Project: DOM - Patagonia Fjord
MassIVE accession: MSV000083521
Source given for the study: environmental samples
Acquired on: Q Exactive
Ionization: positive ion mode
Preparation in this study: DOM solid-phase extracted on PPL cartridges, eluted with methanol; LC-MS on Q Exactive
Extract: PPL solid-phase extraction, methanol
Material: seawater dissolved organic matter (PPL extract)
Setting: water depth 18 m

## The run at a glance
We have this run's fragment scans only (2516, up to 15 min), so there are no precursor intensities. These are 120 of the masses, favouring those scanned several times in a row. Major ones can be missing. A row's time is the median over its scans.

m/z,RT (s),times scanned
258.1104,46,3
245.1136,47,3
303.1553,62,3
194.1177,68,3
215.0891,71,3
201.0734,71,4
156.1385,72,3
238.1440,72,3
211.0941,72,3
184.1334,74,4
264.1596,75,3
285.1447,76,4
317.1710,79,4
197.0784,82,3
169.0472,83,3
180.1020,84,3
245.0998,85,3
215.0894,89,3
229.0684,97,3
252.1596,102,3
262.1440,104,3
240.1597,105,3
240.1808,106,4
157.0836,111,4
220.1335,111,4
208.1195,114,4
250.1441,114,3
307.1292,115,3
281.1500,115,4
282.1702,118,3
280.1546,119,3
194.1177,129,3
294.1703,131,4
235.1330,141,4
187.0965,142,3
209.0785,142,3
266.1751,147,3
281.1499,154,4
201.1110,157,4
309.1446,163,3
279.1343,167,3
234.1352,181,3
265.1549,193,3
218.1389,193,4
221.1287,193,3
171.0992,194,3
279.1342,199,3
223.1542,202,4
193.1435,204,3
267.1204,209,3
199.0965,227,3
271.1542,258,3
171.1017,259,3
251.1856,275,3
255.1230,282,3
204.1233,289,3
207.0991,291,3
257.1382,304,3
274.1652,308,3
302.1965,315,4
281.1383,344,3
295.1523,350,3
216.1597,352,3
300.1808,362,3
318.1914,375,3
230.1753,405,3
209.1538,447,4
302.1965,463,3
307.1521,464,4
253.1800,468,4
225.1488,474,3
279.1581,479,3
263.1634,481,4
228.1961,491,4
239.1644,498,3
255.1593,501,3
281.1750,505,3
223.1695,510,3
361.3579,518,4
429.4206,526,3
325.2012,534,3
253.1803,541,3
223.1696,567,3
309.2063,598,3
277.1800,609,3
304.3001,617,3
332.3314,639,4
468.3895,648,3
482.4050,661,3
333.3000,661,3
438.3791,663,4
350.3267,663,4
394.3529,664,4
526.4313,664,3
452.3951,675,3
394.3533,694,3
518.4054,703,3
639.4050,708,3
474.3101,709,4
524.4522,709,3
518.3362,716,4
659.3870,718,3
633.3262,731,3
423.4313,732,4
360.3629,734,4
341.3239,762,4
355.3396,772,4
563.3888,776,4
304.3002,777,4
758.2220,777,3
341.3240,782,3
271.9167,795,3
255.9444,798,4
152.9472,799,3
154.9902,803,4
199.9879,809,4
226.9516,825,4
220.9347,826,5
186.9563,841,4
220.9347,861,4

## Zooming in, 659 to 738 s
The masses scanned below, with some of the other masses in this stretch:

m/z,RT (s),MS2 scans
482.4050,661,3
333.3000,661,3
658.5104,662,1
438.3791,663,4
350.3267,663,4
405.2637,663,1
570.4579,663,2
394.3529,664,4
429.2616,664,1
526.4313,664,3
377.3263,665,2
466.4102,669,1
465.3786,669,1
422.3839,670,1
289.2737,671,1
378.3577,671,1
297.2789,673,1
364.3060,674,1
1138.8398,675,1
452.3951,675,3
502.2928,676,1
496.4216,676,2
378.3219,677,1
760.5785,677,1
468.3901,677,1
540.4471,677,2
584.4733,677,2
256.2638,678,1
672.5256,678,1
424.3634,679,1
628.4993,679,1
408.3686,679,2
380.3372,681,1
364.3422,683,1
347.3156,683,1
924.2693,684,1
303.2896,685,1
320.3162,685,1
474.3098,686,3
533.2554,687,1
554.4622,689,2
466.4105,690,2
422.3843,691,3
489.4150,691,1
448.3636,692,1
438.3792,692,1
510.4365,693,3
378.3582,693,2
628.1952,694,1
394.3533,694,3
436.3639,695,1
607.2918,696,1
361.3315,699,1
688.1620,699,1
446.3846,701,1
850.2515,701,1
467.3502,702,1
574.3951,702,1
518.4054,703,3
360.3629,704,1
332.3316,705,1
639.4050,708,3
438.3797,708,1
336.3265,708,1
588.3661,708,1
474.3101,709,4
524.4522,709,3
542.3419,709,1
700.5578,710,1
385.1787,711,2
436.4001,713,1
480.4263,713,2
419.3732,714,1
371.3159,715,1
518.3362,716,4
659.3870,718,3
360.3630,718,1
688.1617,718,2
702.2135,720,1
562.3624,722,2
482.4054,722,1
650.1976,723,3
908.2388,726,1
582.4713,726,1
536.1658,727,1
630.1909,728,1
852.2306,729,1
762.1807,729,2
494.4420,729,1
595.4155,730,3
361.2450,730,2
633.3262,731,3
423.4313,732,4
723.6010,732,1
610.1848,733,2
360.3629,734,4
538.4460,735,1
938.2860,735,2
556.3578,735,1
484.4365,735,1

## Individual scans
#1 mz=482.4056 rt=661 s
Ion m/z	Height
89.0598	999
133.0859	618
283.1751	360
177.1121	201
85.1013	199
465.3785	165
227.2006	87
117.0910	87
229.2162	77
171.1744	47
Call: Likely formula C25H52O7 ([M+NH4]+, ion C25H56NO7+). Class: Organooxygen compounds.
Peak formulas, by exact mass:
- 465.3785 C25H53O7+ (loss of NH3)
- 283.1751 C12H27O7+ (loss of C13H29N)
- 229.2162 C14H29O2+
- 227.2006 C14H27O2+
- 171.1744 C11H23O+
- 117.0910 C6H13O2+
- 85.1013 C6H13+

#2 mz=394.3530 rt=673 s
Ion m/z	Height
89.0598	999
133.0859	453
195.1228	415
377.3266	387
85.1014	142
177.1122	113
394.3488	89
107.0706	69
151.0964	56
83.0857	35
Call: Likely formula C21H44O5 ([M+NH4]+, ion C21H48NO5+). Class: Organooxygen compounds.
Possible structures for C21H44O5 [M+NH4]+ (probability):
- 2-[2-[2-(2-tridecoxyethoxy)ethoxy]ethoxy]ethanol, CCCCCCCCCCCCCOCCOCCOCCOCCO 0.13
- 2-[2-[2-(2-tridecan-7-yloxyethoxy)ethoxy]ethoxy]ethanol, CCCCCCC(CCCCCC)OCCOCCOCCOCCO 0.06
- CCCCCCCCCCCC(C)OCCOCCOCCOCCO (in silico) 0.04
- other 0.77
Peak formulas, by exact mass:
- 394.3488 C21H48NO5+ precursor
- 377.3266 C21H45O5+ (loss of NH3)
- 195.1228 C8H19O5+ (loss of C13H29N)
- 151.0964 C6H15O4+
- 107.0706 C4H11O3+
- 85.1014 C6H13+

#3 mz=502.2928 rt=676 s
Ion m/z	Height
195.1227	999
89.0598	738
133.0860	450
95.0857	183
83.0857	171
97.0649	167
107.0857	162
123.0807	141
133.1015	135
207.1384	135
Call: Formula candidates: C25H45NO7P+ 0.69. The first would be C25H44NO7P as [M+H]+. Assuming C25H45NO7P+: fragments: 207.1384 C13H19O2+, 107.0857 C8H11+, 97.0649 C6H9O+, 95.0857 C7H11+, 83.0857 C6H11+.

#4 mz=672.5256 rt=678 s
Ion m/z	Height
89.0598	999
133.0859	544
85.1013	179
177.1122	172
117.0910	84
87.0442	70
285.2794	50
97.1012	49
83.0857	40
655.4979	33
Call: Likely formula C34H70O11 ([M+NH4]+, ion C34H74NO11+). Class: Organooxygen compounds.
Possible structures for C34H70O11 [M+NH4]+ (probability):
- CCCCCCCCCCCCCCOCCOCCOCCOCCOCCOCCOCCOCCOCCOCCO 0.50
- other 0.50
Peak formulas, by exact mass:
- 285.2794 C18H37O2+
- 177.1122 C8H17O4+
- 117.0910 C6H13O2+
- 97.1012 C7H13+
- 89.0598 C4H9O2+
- 87.0442 C4H7O2+
- 85.1013 C6H13+
- 83.0857 C6H11+

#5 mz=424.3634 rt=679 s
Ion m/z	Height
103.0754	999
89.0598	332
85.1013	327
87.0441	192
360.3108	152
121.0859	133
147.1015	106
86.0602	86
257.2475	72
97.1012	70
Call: Likely formula C22H46O6 ([M+NH4]+, ion C22H50NO6+). Class: Organooxygen compounds.
Peak formulas, by exact mass:
- 360.3108 C20H42NO4+
- 147.1015 C7H15O3+
- 103.0754 C5H11O2+
- 97.1012 C7H13+
- 87.0441 C4H7O2+
- 85.1013 C6H13+

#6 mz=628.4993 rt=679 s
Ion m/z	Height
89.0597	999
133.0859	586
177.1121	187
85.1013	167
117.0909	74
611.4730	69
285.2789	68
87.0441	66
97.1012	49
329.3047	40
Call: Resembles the [M+NH4]+ spectrum of Polidocanol (CCCCCCCCCCCCOCCOCCOCCOCCOCCOCCOCCOCCOCCO, m/z 600.4681); the precursor differs by +C2H4. Formula C32H66O10, [M+NH4]+. Likely change: C2H4 more (chain two carbons longer, or two methyls).
Peak formulas, by exact mass:
- 611.4730 C32H67O10+ (loss of NH3)
- 329.3047 C20H41O3+
- 285.2789 C18H37O2+
- 177.1121 C8H17O4+
- 117.0909 C6H13O2+
- 97.1012 C7H13+
- 89.0597 C4H9O2+
- 87.0441 C4H7O2+
- 85.1013 C6H13+

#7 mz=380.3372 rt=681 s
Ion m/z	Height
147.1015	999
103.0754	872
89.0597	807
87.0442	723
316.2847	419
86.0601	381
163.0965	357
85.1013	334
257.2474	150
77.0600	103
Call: The ion is C20H46NO5+. Class: Organooxygen compounds.
Peak formulas, by exact mass:
- 316.2847 C18H38NO3+
- 163.0965 C7H15O4+
- 147.1015 C7H15O3+
- 103.0754 C5H11O2+
- 87.0442 C4H7O2+
- 85.1013 C6H13+
- 77.0600 C3H9O2+

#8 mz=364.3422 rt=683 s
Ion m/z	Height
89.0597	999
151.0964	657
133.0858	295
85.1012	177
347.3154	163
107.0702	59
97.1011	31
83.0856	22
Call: [M+NH4]+ of C20H42O4; a weak lead is 2-[2-(2-tetradecoxyethoxy)ethoxy]ethanol, CCCCCCCCCCCCCCOCCOCCOCCO or something close to it. Class: Organooxygen compounds.
Peak formulas, by exact mass:
- 347.3154 C20H43O4+ (loss of NH3)
- 151.0964 C6H15O4+
- 107.0702 C4H11O3+
- 85.1012 C6H13+

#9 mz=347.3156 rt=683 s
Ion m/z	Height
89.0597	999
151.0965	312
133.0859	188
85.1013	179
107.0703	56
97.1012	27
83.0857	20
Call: Comes out with scan 8, and together they fit one molecule, C20H42O4, as [M+NH4]+ there and [M+H]+ here. So this ion is probably C20H43O4+.
Peak formulas, by exact mass:
- 151.0965 C6H15O4+ (loss of C14H28)
- 107.0703 C4H11O3+
- 85.1013 C6H13+

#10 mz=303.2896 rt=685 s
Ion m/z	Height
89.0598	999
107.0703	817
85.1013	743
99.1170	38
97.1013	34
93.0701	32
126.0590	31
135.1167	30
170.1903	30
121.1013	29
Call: The ion is C18H39O3+.
Peak formulas, by exact mass:
- 107.0703 C4H11O3+ (loss of C14H28)
- 85.1013 C6H13+

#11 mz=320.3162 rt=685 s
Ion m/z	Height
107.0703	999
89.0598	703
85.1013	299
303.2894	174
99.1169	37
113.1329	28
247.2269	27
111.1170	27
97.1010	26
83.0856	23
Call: Likely formula C18H38O3 ([M+NH4]+, ion C18H42NO3+).
Possible structures for C18H38O3 [M+NH4]+ (probability):
- 2-(2-tetradecoxyethoxy)ethanol, CCCCCCCCCCCCCCOCCOCCO 0.25
- CC(C)CCCCCCCCCCCOCCOCCO (in silico) 0.04
- other 0.71
Peak formulas, by exact mass:
- 303.2894 C18H39O3+ (loss of NH3)
- 107.0703 C4H11O3+
- 85.1013 C6H13+

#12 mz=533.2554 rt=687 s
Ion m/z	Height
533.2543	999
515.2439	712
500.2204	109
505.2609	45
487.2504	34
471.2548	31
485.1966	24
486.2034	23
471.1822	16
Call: Likely formula C33H32N4O3 ([M+H]+, ion C33H33N4O3+). Class: Tetrapyrroles and derivatives.
Peak formulas, by exact mass:
- 533.2543 C33H33N4O3+ precursor
- 515.2439 C33H31N4O2+ (loss of H2O)
- 505.2609 C32H33N4O2+ (loss of CO)
- 500.2204 C32H28N4O2+•
- 487.2504 C32H31N4O+ (loss of CH2O2)
- 471.2548 C32H31N4+ (loss of CH2O3)

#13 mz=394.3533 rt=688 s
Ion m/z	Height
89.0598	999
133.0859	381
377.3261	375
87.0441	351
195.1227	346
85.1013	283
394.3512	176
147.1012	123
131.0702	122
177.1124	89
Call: Likely formula C21H44O5 ([M+NH4]+, ion C21H48NO5+). Class: Organooxygen compounds.
Possible structures for C21H44O5 [M+NH4]+ (probability):
- 2-[2-[2-(2-tridecoxyethoxy)ethoxy]ethoxy]ethanol, CCCCCCCCCCCCCOCCOCCOCCOCCO 0.27
- CCCCCCCCCCCCOCCCOCCOCCOCCO (in silico) 0.04
- other 0.69
Peak formulas, by exact mass:
- 394.3512 C21H48NO5+ precursor
- 377.3261 C21H45O5+ (loss of NH3)
- 195.1227 C8H19O5+ (loss of C13H29N)
- 147.1012 C7H15O3+
- 131.0702 C6H11O3+
- 87.0441 C4H7O2+
- 85.1013 C6H13+

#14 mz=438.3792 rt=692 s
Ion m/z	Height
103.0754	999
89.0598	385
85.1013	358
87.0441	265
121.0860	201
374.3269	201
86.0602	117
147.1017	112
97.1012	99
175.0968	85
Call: The ion is C23H52NO6+. Class: Organooxygen compounds.
Peak formulas, by exact mass:
- 374.3269 C21H44NO4+
- 175.0968 C8H15O4+
- 147.1017 C7H15O3+
- 103.0754 C5H11O2+
- 97.1012 C7H13+
- 87.0441 C4H7O2+
- 85.1013 C6H13+

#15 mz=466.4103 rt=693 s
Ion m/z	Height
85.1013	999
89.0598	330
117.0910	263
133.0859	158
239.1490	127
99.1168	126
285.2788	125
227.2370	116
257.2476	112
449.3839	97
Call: Likely formula C25H52O6 ([M+NH4]+, ion C25H56NO6+). Class: Organooxygen compounds.
Possible structures for C25H52O6 [M+NH4]+ (probability):
- CCCCCCCCCCOCC(C)OCC(C)OCC(C)OCC(C)OCC(C)O (in silico) 0.19
- CCCCCCCCCCOC(C)COC(C)COC(C)COC(C)COC(C)CO 0.04
- other 0.77
Peak formulas, by exact mass:
- 449.3839 C25H53O6+ (loss of NH3)
- 239.1490 C10H23O6+
- 227.2370 C15H31O+
- 117.0910 C6H13O2+
- 99.1168 C7H15+
- 85.1013 C6H13+

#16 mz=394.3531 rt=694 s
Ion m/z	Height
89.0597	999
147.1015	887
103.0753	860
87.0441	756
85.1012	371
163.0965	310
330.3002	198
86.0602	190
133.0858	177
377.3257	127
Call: Likely formula C21H44O5 ([M+NH4]+, ion C21H48NO5+).
Peak formulas, by exact mass:
- 377.3257 C21H45O5+ (loss of NH3)
- 330.3002 C19H40NO3+
- 163.0965 C7H15O4+
- 147.1015 C7H15O3+
- 103.0753 C5H11O2+
- 87.0441 C4H7O2+
- 85.1012 C6H13+

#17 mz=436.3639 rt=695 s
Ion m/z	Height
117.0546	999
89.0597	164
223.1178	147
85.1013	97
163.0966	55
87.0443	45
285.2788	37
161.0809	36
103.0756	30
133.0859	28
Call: Likely formula C23H46O6 ([M+NH4]+, ion C23H50NO6+).
Possible structures for C23H46O6 [M+NH4]+ (probability):
- CCCCCCCCCCCCCCOCCOCCOCCOCC(=O)OC (in silico) 0.20
- other 0.80
Peak formulas, by exact mass:
- 223.1178 C9H19O6+
- 163.0966 C7H15O4+
- 117.0546 C5H9O3+
- 87.0443 C4H7O2+
- 85.1013 C6H13+

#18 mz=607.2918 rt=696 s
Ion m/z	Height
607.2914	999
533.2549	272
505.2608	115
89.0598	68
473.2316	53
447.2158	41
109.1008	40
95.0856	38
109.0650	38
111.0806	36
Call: Likely formula C36H38N4O5 ([M+H]+, ion C36H39N4O5+). Class: Tetrapyrroles and derivatives.
Possible structures for C36H38N4O5 [M+H]+ (probability):
- C=Cc1c(C)c2cc3[nH]c(c(C)c3C=C)c(=O)c3nc(cc4[nH]c(cc1[nH]2)c(C)c4CCC(=O)OC)C(CCC(=O)OC)=C3C 0.20
- other 0.80
Peak formulas, by exact mass:
- 607.2914 C36H39N4O5+ precursor
- 533.2549 C33H33N4O3+ (loss of C3H6O2)
- 505.2608 C32H33N4O2+ (loss of C4H6O3)
- 473.2316 C30H33O5+ (loss of C6H6N4)
- 447.2158 C28H31O5+ (loss of C8H8N4)
- 111.0806 C7H11O+
- 109.1008 C8H13+
- 109.0650 C7H9O+
- 95.0856 C7H11+

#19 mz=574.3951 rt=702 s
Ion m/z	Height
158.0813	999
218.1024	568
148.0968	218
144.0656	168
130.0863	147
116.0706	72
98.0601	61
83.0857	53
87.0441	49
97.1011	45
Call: Formula candidates: C30H56NO9+ 0.82. Assuming C30H56NO9+: fragments: 218.1024 C9H16NO5+, 158.0813 C7H12NO3+, 97.1011 C7H13+, 87.0441 C4H7O2+, 83.0857 C6H11+.

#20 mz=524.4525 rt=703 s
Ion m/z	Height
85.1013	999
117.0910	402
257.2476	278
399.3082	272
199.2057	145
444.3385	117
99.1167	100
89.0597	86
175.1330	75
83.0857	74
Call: Likely formula C28H58O7 ([M+NH4]+, ion C28H62NO7+). Class: Organooxygen compounds.
Possible structures for C28H58O7 [M+NH4]+ (probability):
- CCCCCCCCCCOCC(C)OCC(C)OCC(C)OCC(C)OCC(C)OCC(C)O (in silico) 0.22
- other 0.78
Peak formulas, by exact mass:
- 257.2476 C16H33O2+
- 199.2057 C13H27O+
- 175.1330 C9H19O3+
- 117.0910 C6H13O2+
- 99.1167 C7H15+
- 85.1013 C6H13+
- 83.0857 C6H11+

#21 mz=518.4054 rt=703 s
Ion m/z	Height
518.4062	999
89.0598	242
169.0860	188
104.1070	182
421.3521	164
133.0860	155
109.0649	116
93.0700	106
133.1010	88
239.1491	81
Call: The ion is C28H56NO7+.
Peak formulas, by exact mass:
- 518.4062 C28H56NO7+ precursor
- 421.3521 C23H49O6+ (loss of C5H7NO)
- 239.1491 C10H23O6+
- 169.0860 C9H13O3+
- 109.0649 C7H9O+
- 93.0700 C7H9+

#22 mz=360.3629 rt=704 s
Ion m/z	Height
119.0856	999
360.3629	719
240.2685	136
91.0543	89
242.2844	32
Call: [M]+ of C25H46N; a weak lead is (4-ethylphenyl)methyl-dimethyl-tetradecylazanium, CCCCCCCCCCCCCC[N+](C)(C)Cc1ccc(CC)cc1 or something close to it. Class: Benzene and substituted derivatives.
Peak formulas, by exact mass:
- 360.3629 C25H46N+ precursor
- 240.2685 C16H34N+ (loss of C9H12)
- 119.0856 C9H11+
- 91.0543 C7H7+

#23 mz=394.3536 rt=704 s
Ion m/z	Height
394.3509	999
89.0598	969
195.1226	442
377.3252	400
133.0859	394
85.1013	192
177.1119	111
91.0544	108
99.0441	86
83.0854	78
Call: Likely formula C21H44O5 ([M+NH4]+, ion C21H48NO5+). Class: Organooxygen compounds.
Possible structures for C21H44O5 [M+NH4]+ (probability):
- 2-[2-[2-(2-tridecoxyethoxy)ethoxy]ethoxy]ethanol, CCCCCCCCCCCCCOCCOCCOCCOCCO 0.13
- 2-[2-[2-(2-tridecan-7-yloxyethoxy)ethoxy]ethoxy]ethanol, CCCCCCC(CCCCCC)OCCOCCOCCOCCO 0.06
- CCCCCCCCCCCC(C)OCCOCCOCCOCCO (in silico) 0.04
- other 0.77
Peak formulas, by exact mass:
- 394.3509 C21H48NO5+ precursor
- 377.3252 C21H45O5+ (loss of NH3)
- 195.1226 C8H19O5+ (loss of C13H29N)
- 99.0441 C5H7O2+
- 91.0544 C7H7+
- 85.1013 C6H13+
- 83.0854 C6H11+

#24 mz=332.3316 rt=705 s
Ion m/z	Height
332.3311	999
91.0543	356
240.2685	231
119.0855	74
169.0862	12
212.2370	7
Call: The ion is C23H42N+. Class: Benzene and substituted derivatives.
Peak formulas, by exact mass:
- 332.3311 C23H42N+ precursor
- 240.2685 C16H34N+ (loss of C7H8)
- 119.0855 C9H11+
- 91.0543 C7H7+

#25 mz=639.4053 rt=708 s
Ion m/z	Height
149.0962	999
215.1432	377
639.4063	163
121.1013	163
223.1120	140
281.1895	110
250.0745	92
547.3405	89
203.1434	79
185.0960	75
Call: Tentative composition C42H55O5+.
Peak formulas, by exact mass:
- 639.4063 C42H55O5+ precursor
- 547.3405 C35H47O5+ (loss of C7H8)
- 281.1895 C20H25O+
- 223.1120 C16H15O+
- 215.1432 C15H19O+
- 203.1434 C14H19O+
- 185.0960 C13H13O+
- 149.0962 C10H13O+

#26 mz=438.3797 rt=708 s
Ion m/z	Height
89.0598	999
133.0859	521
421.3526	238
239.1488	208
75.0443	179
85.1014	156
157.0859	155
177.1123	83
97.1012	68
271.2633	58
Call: Likely formula C23H48O6 ([M+NH4]+, ion C23H52NO6+). Class: Organooxygen compounds.
Peak formulas, by exact mass:
- 421.3526 C23H49O6+ (loss of NH3)
- 239.1488 C10H23O6+ (loss of C13H29N)
- 157.0859 C8H13O3+
- 97.1012 C7H13+
- 85.1014 C6H13+
- 75.0443 C3H7O2+

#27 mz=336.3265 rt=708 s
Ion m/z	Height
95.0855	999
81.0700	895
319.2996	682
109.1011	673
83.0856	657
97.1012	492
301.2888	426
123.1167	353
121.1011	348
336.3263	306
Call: Likely formula C22H41NO ([M+H]+, ion C22H42NO+).
Peak formulas, by exact mass:
- 336.3263 C22H42NO+ precursor
- 319.2996 C22H39O+ (loss of NH3)
- 301.2888 C22H37+ (loss of H2O + NH3)
- 123.1167 C9H15+
- 109.1011 C8H13+
- 97.1012 C7H13+
- 95.0855 C7H11+
- 83.0856 C6H11+
- 81.0700 C6H9+

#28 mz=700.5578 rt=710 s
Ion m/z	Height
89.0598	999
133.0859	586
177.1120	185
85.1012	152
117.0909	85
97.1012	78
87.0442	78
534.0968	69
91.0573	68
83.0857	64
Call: Likely formula C36H74O11 ([M+NH4]+, ion C36H78NO11+). Class: Organooxygen compounds.
Possible structures for C36H74O11 [M+NH4]+ (probability):
- CCCCCCCCCCCCCCCCOCCOCCOCCOCCOCCOCCOCCOCCOCCOCCO 0.50
- other 0.50
Peak formulas, by exact mass:
- 177.1120 C8H17O4+
- 117.0909 C6H13O2+
- 97.1012 C7H13+
- 89.0598 C4H9O2+
- 87.0442 C4H7O2+
- 85.1012 C6H13+
- 83.0857 C6H11+

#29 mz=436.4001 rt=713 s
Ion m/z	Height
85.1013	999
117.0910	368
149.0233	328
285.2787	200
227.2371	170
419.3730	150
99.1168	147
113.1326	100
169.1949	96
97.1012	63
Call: [M+NH4]+ of C24H50O5; a weak lead is 2-[2-[2-(2-hexadecoxyethoxy)ethoxy]ethoxy]ethanol, CCCCCCCCCCCCCCCCOCCOCCOCCOCCO or something close to it. Class: Organooxygen compounds.
Possible structures for C24H50O5 [M+NH4]+ (probability):
- 2-[2-[2-(2-hexadecoxyethoxy)ethoxy]ethoxy]ethanol, CCCCCCCCCCCCCCCCOCCOCCOCCOCCO 0.43
- CCCCCCCCCCCCOCC(C)OCC(C)OCC(C)OCC(C)O 0.08
- CCCCCCCCCCCCCCCOCC(C)OCCOCCOCCO (in silico) 0.03
- other 0.46
Peak formulas, by exact mass:
- 419.3730 C24H51O5+ (loss of NH3)
- 227.2371 C15H31O+
- 169.1949 C12H25+
- 117.0910 C6H13O2+
- 113.1326 C8H17+
- 99.1168 C7H15+
- 97.1012 C7H13+
- 85.1013 C6H13+

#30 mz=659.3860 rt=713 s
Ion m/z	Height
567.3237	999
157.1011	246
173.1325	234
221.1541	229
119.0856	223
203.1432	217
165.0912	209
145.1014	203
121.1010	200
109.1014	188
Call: Formula candidates: C41H56O5P+ 0.22; C31H55N4O11+ 0.09. By mass alone: 173.1325 C13H17+, 165.0912 C10H13O2+, 157.1011 C12H13+, 145.1014 C11H13+, 119.0856 C9H11+, 109.1014 C8H13+.

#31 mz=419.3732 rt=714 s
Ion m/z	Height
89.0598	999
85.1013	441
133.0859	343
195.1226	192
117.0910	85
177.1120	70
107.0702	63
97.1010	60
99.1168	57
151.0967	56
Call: Appears at about the same time as scan 29, and together they fit one molecule, C24H50O5, as [M+NH4]+ there and [M+H]+ here. The ion is then C24H51O5+.
Peak formulas, by exact mass:
- 195.1226 C8H19O5+
- 151.0967 C6H15O4+
- 117.0910 C6H13O2+
- 107.0702 C4H11O3+
- 99.1168 C7H15+
- 97.1010 C7H13+
- 85.1013 C6H13+

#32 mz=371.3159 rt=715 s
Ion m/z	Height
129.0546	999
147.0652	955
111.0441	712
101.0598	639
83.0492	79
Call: Di(2-ethylhexyl) adipate, C22H42O4, [M+H]+, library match (level 2). SMILES CCCCC(CC)COC(=O)CCCCC(=O)OCC(CC)CCCC. Class: Lipids and lipid-like molecules / Fatty Acyls.
Peak formulas, by exact mass:
- 147.0652 C6H11O4+
- 129.0546 C6H9O3+
- 111.0441 C6H7O2+
- 101.0598 C5H9O2+
- 83.0492 C5H7O+

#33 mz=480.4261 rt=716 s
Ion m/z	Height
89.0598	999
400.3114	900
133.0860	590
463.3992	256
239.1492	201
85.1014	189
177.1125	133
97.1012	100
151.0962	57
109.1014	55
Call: Likely formula C26H54O6 ([M+NH4]+, ion C26H58NO6+). Class: Organooxygen compounds.
Possible structures for C26H54O6 [M+NH4]+ (probability):
- 2-[2-[2-[2-(2-hexadecoxyethoxy)ethoxy]ethoxy]ethoxy]ethanol, CCCCCCCCCCCCCCCCOCCOCCOCCOCCOCCO 0.35
- other 0.65
Peak formulas, by exact mass:
- 463.3992 C26H55O6+ (loss of NH3)
- 239.1492 C10H23O6+
- 151.0962 C6H15O4+
- 109.1014 C8H13+
- 97.1012 C7H13+
- 85.1014 C6H13+

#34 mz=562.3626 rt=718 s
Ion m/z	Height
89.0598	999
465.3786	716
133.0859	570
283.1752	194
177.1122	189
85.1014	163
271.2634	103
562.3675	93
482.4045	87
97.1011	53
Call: Likely formula C25H52O10S ([M+NH4]+, ion C25H56NO10S+). Class: Organic sulfuric acids and derivatives.
Possible structures for C25H52O10S [M+NH4]+ (probability):
- CCCCCCCCCCCCCOCCOCCOCCOCCOCCOCCOS(=O)(=O)O 0.47
- other 0.53
Peak formulas, by exact mass:
- 562.3675 C25H56NO10S+ precursor
- 465.3786 C25H53O7+ (loss of H3NO3S)
- 283.1752 C12H27O7+
- 271.2634 C17H35O2+
- 177.1122 C8H17O4+
- 97.1011 C7H13+
- 89.0598 C4H9O2+
- 85.1014 C6H13+

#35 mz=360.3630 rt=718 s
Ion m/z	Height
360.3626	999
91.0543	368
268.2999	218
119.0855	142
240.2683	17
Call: The ion is C25H46N+. Class: Benzene and substituted derivatives.
Peak formulas, by exact mass:
- 360.3626 C25H46N+ precursor
- 268.2999 C18H38N+ (loss of C7H8)
- 240.2683 C16H34N+ (loss of C9H12)
- 119.0855 C9H11+
- 91.0543 C7H7+

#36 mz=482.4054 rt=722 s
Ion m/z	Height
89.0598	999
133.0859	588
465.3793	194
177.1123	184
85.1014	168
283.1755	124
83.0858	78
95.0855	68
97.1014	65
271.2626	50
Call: Likely formula C25H52O7 ([M+NH4]+, ion C25H56NO7+). Class: Organooxygen compounds.
Peak formulas, by exact mass:
- 465.3793 C25H53O7+ (loss of NH3)
- 283.1755 C12H27O7+ (loss of C13H29N)
- 97.1014 C7H13+
- 95.0855 C7H11+
- 85.1014 C6H13+
- 83.0858 C6H11+

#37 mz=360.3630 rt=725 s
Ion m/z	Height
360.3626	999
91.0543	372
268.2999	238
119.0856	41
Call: Cetalkonium, CCCCCCCCCCCCCCCC[N+](C)(C)Cc1ccccc1 or a close isomer (C25H46N, [M]+). Class: Benzene and substituted derivatives.
Peak formulas, by exact mass:
- 360.3626 C25H46N+ precursor
- 268.2999 C18H38N+ (loss of C7H8)
- 119.0856 C9H11+
- 91.0543 C7H7+

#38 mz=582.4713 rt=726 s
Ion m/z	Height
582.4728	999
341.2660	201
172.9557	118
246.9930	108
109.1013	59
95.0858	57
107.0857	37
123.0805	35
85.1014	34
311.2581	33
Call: By mass alone: 109.1013 C8H13+, 107.0857 C8H11+, 95.0858 C7H11+, 85.1014 C6H13+.

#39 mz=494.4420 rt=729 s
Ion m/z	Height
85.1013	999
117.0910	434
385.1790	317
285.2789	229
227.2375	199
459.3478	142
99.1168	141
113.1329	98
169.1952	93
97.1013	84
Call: Likely formula C27H56O6 ([M+NH4]+, ion C27H60NO6+). Class: Organooxygen compounds.
Possible structures for C27H56O6 [M+NH4]+ (probability):
- CCCCCCCCCCCCOCC(C)OCC(C)OCC(C)OCC(C)OCC(C)O (in silico) 0.20
- CCCCCCCCCCCCOC(C)COC(C)COC(C)COC(C)COC(C)CO 0.07
- other 0.73
Peak formulas, by exact mass:
- 227.2375 C15H31O+
- 169.1952 C12H25+
- 117.0910 C6H13O2+
- 113.1329 C8H17+
- 99.1168 C7H15+
- 97.1013 C7H13+
- 85.1013 C6H13+

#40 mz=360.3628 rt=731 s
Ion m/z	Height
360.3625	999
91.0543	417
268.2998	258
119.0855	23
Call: Cetalkonium, CCCCCCCCCCCCCCCC[N+](C)(C)Cc1ccccc1 or a close isomer (C25H46N, [M]+). Class: Benzene and substituted derivatives.
Peak formulas, by exact mass:
- 360.3625 C25H46N+ precursor
- 268.2998 C18H38N+ (loss of C7H8)
- 119.0855 C9H11+
- 91.0543 C7H7+

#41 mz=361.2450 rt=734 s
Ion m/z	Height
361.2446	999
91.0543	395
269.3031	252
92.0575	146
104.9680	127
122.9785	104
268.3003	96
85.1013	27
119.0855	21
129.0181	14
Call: By mass alone: 119.0855 C9H11+, 91.0543 C7H7+, 85.1013 C6H13+.

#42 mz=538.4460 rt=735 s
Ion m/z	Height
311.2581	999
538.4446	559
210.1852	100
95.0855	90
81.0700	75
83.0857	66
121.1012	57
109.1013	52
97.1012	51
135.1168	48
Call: Likely formula C32H59NO5 ([M+H]+, ion C32H60NO5+).
Peak formulas, by exact mass:
- 538.4446 C32H60NO5+ precursor
- 311.2581 C19H35O3+
- 210.1852 C13H24NO+
- 135.1168 C10H15+
- 109.1013 C8H13+
- 97.1012 C7H13+
- 95.0855 C7H11+
- 83.0857 C6H11+
- 81.0700 C6H9+

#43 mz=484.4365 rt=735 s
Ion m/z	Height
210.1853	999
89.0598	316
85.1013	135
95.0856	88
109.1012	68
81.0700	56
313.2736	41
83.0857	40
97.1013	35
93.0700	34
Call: Tentative composition C29H58NO4+.
Peak formulas, by exact mass:
- 313.2736 C19H37O3+ (loss of C10H21NO)
- 210.1853 C13H24NO+
- 109.1012 C8H13+
- 95.0856 C7H11+
- 85.1013 C6H13+
- 83.0857 C6H11+
- 81.0700 C6H9+

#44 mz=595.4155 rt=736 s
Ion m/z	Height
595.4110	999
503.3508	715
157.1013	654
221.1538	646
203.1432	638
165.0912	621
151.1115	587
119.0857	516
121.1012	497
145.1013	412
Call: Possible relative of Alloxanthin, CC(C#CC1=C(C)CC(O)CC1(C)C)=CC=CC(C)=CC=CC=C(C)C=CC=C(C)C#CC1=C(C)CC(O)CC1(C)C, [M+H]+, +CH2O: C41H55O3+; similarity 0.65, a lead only. Formula candidates: C41H55O3+ 0.71. The first would be C41H54O3 as [M+H]+. Assuming C41H55O3+: fragments: 503.3508 C34H47O3+, 221.1538 C14H21O2+, 203.1432 C14H19O+, 165.0912 C10H13O2+, 157.1013 C12H13+, 151.1115 C10H15O+, 145.1013 C11H13+, 119.0857 C9H11+.

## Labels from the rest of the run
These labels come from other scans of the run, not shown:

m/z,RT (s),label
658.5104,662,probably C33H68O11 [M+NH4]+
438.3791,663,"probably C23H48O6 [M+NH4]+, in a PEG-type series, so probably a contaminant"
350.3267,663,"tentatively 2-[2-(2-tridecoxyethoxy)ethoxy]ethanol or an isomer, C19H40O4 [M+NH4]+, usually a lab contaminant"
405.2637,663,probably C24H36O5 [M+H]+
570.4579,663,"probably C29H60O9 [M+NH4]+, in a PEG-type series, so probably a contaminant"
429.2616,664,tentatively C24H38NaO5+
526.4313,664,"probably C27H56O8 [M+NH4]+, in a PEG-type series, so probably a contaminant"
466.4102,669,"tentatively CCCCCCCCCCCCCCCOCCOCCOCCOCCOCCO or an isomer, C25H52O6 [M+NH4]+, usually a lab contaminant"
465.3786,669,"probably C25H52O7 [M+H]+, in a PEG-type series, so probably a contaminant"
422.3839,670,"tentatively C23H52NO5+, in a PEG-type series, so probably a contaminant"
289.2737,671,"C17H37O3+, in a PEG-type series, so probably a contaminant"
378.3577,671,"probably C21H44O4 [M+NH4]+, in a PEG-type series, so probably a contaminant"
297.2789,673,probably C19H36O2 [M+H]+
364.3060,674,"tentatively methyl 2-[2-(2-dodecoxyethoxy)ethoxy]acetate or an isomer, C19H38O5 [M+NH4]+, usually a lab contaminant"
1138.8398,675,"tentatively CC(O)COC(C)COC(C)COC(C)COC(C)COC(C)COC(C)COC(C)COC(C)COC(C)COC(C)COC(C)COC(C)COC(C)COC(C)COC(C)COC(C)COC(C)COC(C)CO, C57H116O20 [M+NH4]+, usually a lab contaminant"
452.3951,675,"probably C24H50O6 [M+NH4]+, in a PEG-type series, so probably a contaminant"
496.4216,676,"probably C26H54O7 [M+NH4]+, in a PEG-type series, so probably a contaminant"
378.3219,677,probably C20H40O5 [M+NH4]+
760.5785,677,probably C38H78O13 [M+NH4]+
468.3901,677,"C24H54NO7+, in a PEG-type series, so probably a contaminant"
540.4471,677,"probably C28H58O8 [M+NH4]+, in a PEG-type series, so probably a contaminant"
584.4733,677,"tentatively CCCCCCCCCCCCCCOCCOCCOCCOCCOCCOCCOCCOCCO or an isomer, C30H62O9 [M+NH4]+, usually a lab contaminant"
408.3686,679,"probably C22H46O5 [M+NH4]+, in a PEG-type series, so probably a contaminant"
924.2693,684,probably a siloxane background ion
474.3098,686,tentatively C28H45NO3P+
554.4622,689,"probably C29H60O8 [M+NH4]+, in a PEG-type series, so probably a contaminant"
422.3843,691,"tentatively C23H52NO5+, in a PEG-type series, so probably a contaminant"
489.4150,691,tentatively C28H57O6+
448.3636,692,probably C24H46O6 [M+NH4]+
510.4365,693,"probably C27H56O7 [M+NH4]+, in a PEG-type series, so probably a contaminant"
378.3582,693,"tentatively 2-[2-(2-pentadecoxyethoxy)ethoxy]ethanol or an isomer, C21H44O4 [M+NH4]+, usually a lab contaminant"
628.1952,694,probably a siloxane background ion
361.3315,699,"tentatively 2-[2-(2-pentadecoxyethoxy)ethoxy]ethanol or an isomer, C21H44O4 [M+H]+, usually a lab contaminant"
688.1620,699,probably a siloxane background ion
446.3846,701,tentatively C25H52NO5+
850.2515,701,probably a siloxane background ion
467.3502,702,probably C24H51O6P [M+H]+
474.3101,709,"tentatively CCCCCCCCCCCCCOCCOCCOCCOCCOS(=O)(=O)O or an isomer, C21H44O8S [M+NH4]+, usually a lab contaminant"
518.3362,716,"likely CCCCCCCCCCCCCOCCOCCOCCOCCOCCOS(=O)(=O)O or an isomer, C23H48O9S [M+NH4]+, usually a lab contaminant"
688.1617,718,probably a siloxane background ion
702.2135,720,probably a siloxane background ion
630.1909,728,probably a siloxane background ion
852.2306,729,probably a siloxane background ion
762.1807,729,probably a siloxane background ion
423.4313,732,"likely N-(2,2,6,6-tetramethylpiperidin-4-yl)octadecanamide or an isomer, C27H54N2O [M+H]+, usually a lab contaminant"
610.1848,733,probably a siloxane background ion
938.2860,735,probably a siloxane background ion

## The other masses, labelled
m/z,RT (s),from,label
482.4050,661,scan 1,"probably C25H52O7 [M+NH4]+, in a PEG-type series, so probably a contaminant"
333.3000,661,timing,"probably [M+H]+ of the molecule that gives 350.3267 (tentatively 2-[2-(2-tridecoxyethoxy)ethoxy]ethanol or an isomer), usually a lab contaminant"
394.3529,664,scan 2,"probably C21H44O5 [M+NH4]+, in a PEG-type series, so probably a contaminant"
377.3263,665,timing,"probably [M+H]+ of the molecule that gives 394.3529 (C21H44O5), in a PEG-type series, so probably a contaminant"
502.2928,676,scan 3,unlabelled
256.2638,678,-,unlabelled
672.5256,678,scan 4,"probably C34H70O11 [M+NH4]+, in a PEG-type series, so probably a contaminant"
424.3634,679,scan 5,"probably C22H46O6 [M+NH4]+, in a PEG-type series, so probably a contaminant"
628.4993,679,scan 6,"probably C32H66O10 [M+NH4]+, in a PEG-type series, so probably a contaminant"
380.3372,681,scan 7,"C20H46NO5+, in a PEG-type series, so probably a contaminant"
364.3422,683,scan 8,"tentatively 2-[2-(2-tetradecoxyethoxy)ethoxy]ethanol or an isomer, C20H42O4 [M+NH4]+, usually a lab contaminant"
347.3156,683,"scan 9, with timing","probably [M+H]+ of the molecule that gives 364.3422 (tentatively 2-[2-(2-tetradecoxyethoxy)ethoxy]ethanol or an isomer), usually a lab contaminant"
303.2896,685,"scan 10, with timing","probably [M+H]+ of the molecule that gives 320.3162 (C18H38O3), in a PEG-type series, so probably a contaminant"
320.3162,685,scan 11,"probably C18H38O3 [M+NH4]+, in a PEG-type series, so probably a contaminant"
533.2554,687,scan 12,probably C33H32N4O3 [M+H]+
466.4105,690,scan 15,"probably C25H52O6 [M+NH4]+, in a PEG-type series, so probably a contaminant"
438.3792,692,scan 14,"C23H52NO6+, in a PEG-type series, so probably a contaminant"
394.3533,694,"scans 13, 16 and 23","probably C21H44O5 [M+NH4]+, in a PEG-type series, so probably a contaminant"
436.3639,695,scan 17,probably C23H46O6 [M+NH4]+
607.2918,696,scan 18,probably C36H38N4O5 [M+H]+
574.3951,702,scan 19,unlabelled
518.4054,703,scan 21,C28H56NO7+
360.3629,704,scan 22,"tentatively (4-ethylphenyl)methyl-dimethyl-tetradecylazanium or an isomer, C25H46N [M]+, usually a lab contaminant"
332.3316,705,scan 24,C23H42N+
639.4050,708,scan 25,tentatively C42H55O5+
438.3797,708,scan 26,"probably C23H48O6 [M+NH4]+, in a PEG-type series, so probably a contaminant"
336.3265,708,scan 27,probably C22H41NO [M+H]+
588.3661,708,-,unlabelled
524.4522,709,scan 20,"probably C28H58O7 [M+NH4]+, in a PEG-type series, so probably a contaminant"
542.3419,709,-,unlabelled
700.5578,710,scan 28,probably C36H74O11 [M+NH4]+
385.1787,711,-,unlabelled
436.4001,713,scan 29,"tentatively 2-[2-[2-(2-hexadecoxyethoxy)ethoxy]ethoxy]ethanol or an isomer, C24H50O5 [M+NH4]+, usually a lab contaminant"
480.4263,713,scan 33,"probably C26H54O6 [M+NH4]+, in a PEG-type series, so probably a contaminant"
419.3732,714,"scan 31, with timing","probably [M+H]+ of the molecule that gives 436.4001 (C24H50O5), usually a lab contaminant"
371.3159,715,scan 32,"putatively Di(2-ethylhexyl) adipate, C22H42O4 [M+H]+, usually a lab contaminant"
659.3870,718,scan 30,unlabelled
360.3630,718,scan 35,C25H46N+
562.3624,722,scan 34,probably C25H52O10S [M+NH4]+
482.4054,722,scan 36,"probably C25H52O7 [M+NH4]+, in a PEG-type series, so probably a contaminant"
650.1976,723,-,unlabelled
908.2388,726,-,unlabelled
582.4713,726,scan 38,unlabelled
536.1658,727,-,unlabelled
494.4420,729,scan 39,probably C27H56O6 [M+NH4]+
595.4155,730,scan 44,unlabelled
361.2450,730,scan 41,unlabelled
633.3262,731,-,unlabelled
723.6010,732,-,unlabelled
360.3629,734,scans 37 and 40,"Cetalkonium or an isomer, C25H46N [M]+, usually a lab contaminant"
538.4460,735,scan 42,probably C32H59NO5 [M+H]+
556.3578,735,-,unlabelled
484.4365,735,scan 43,tentatively C29H58NO4+

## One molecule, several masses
- At 663 s, 2 masses probably come from one molecule, tentatively 2-[2-(2-tridecoxyethoxy)ethoxy]ethanol or an isomer (C19H40O4), usually a lab contaminant: 350.3267 [M+NH4]+ and 333.3000 [M+H]+.
- At 664 s, 2 masses probably come from one molecule, C21H44O5, in a PEG-type series, so probably a contaminant: 394.3529 [M+NH4]+ and 377.3263 [M+H]+.
- At 683 s, 2 masses probably come from one molecule, tentatively 2-[2-(2-tetradecoxyethoxy)ethoxy]ethanol or an isomer (C20H42O4), usually a lab contaminant: 364.3422 [M+NH4]+ and 347.3156 [M+H]+.
- At 685 s, 2 masses probably come from one molecule, C18H38O3, in a PEG-type series, so probably a contaminant: 320.3162 [M+NH4]+ and 303.2896 [M+H]+.
- At 713 s, 2 masses probably come from one molecule, tentatively 2-[2-[2-(2-hexadecoxyethoxy)ethoxy]ethoxy]ethanol or an isomer (C24H50O5), usually a lab contaminant: 436.4001 [M+NH4]+ and 419.3732 [M+H]+.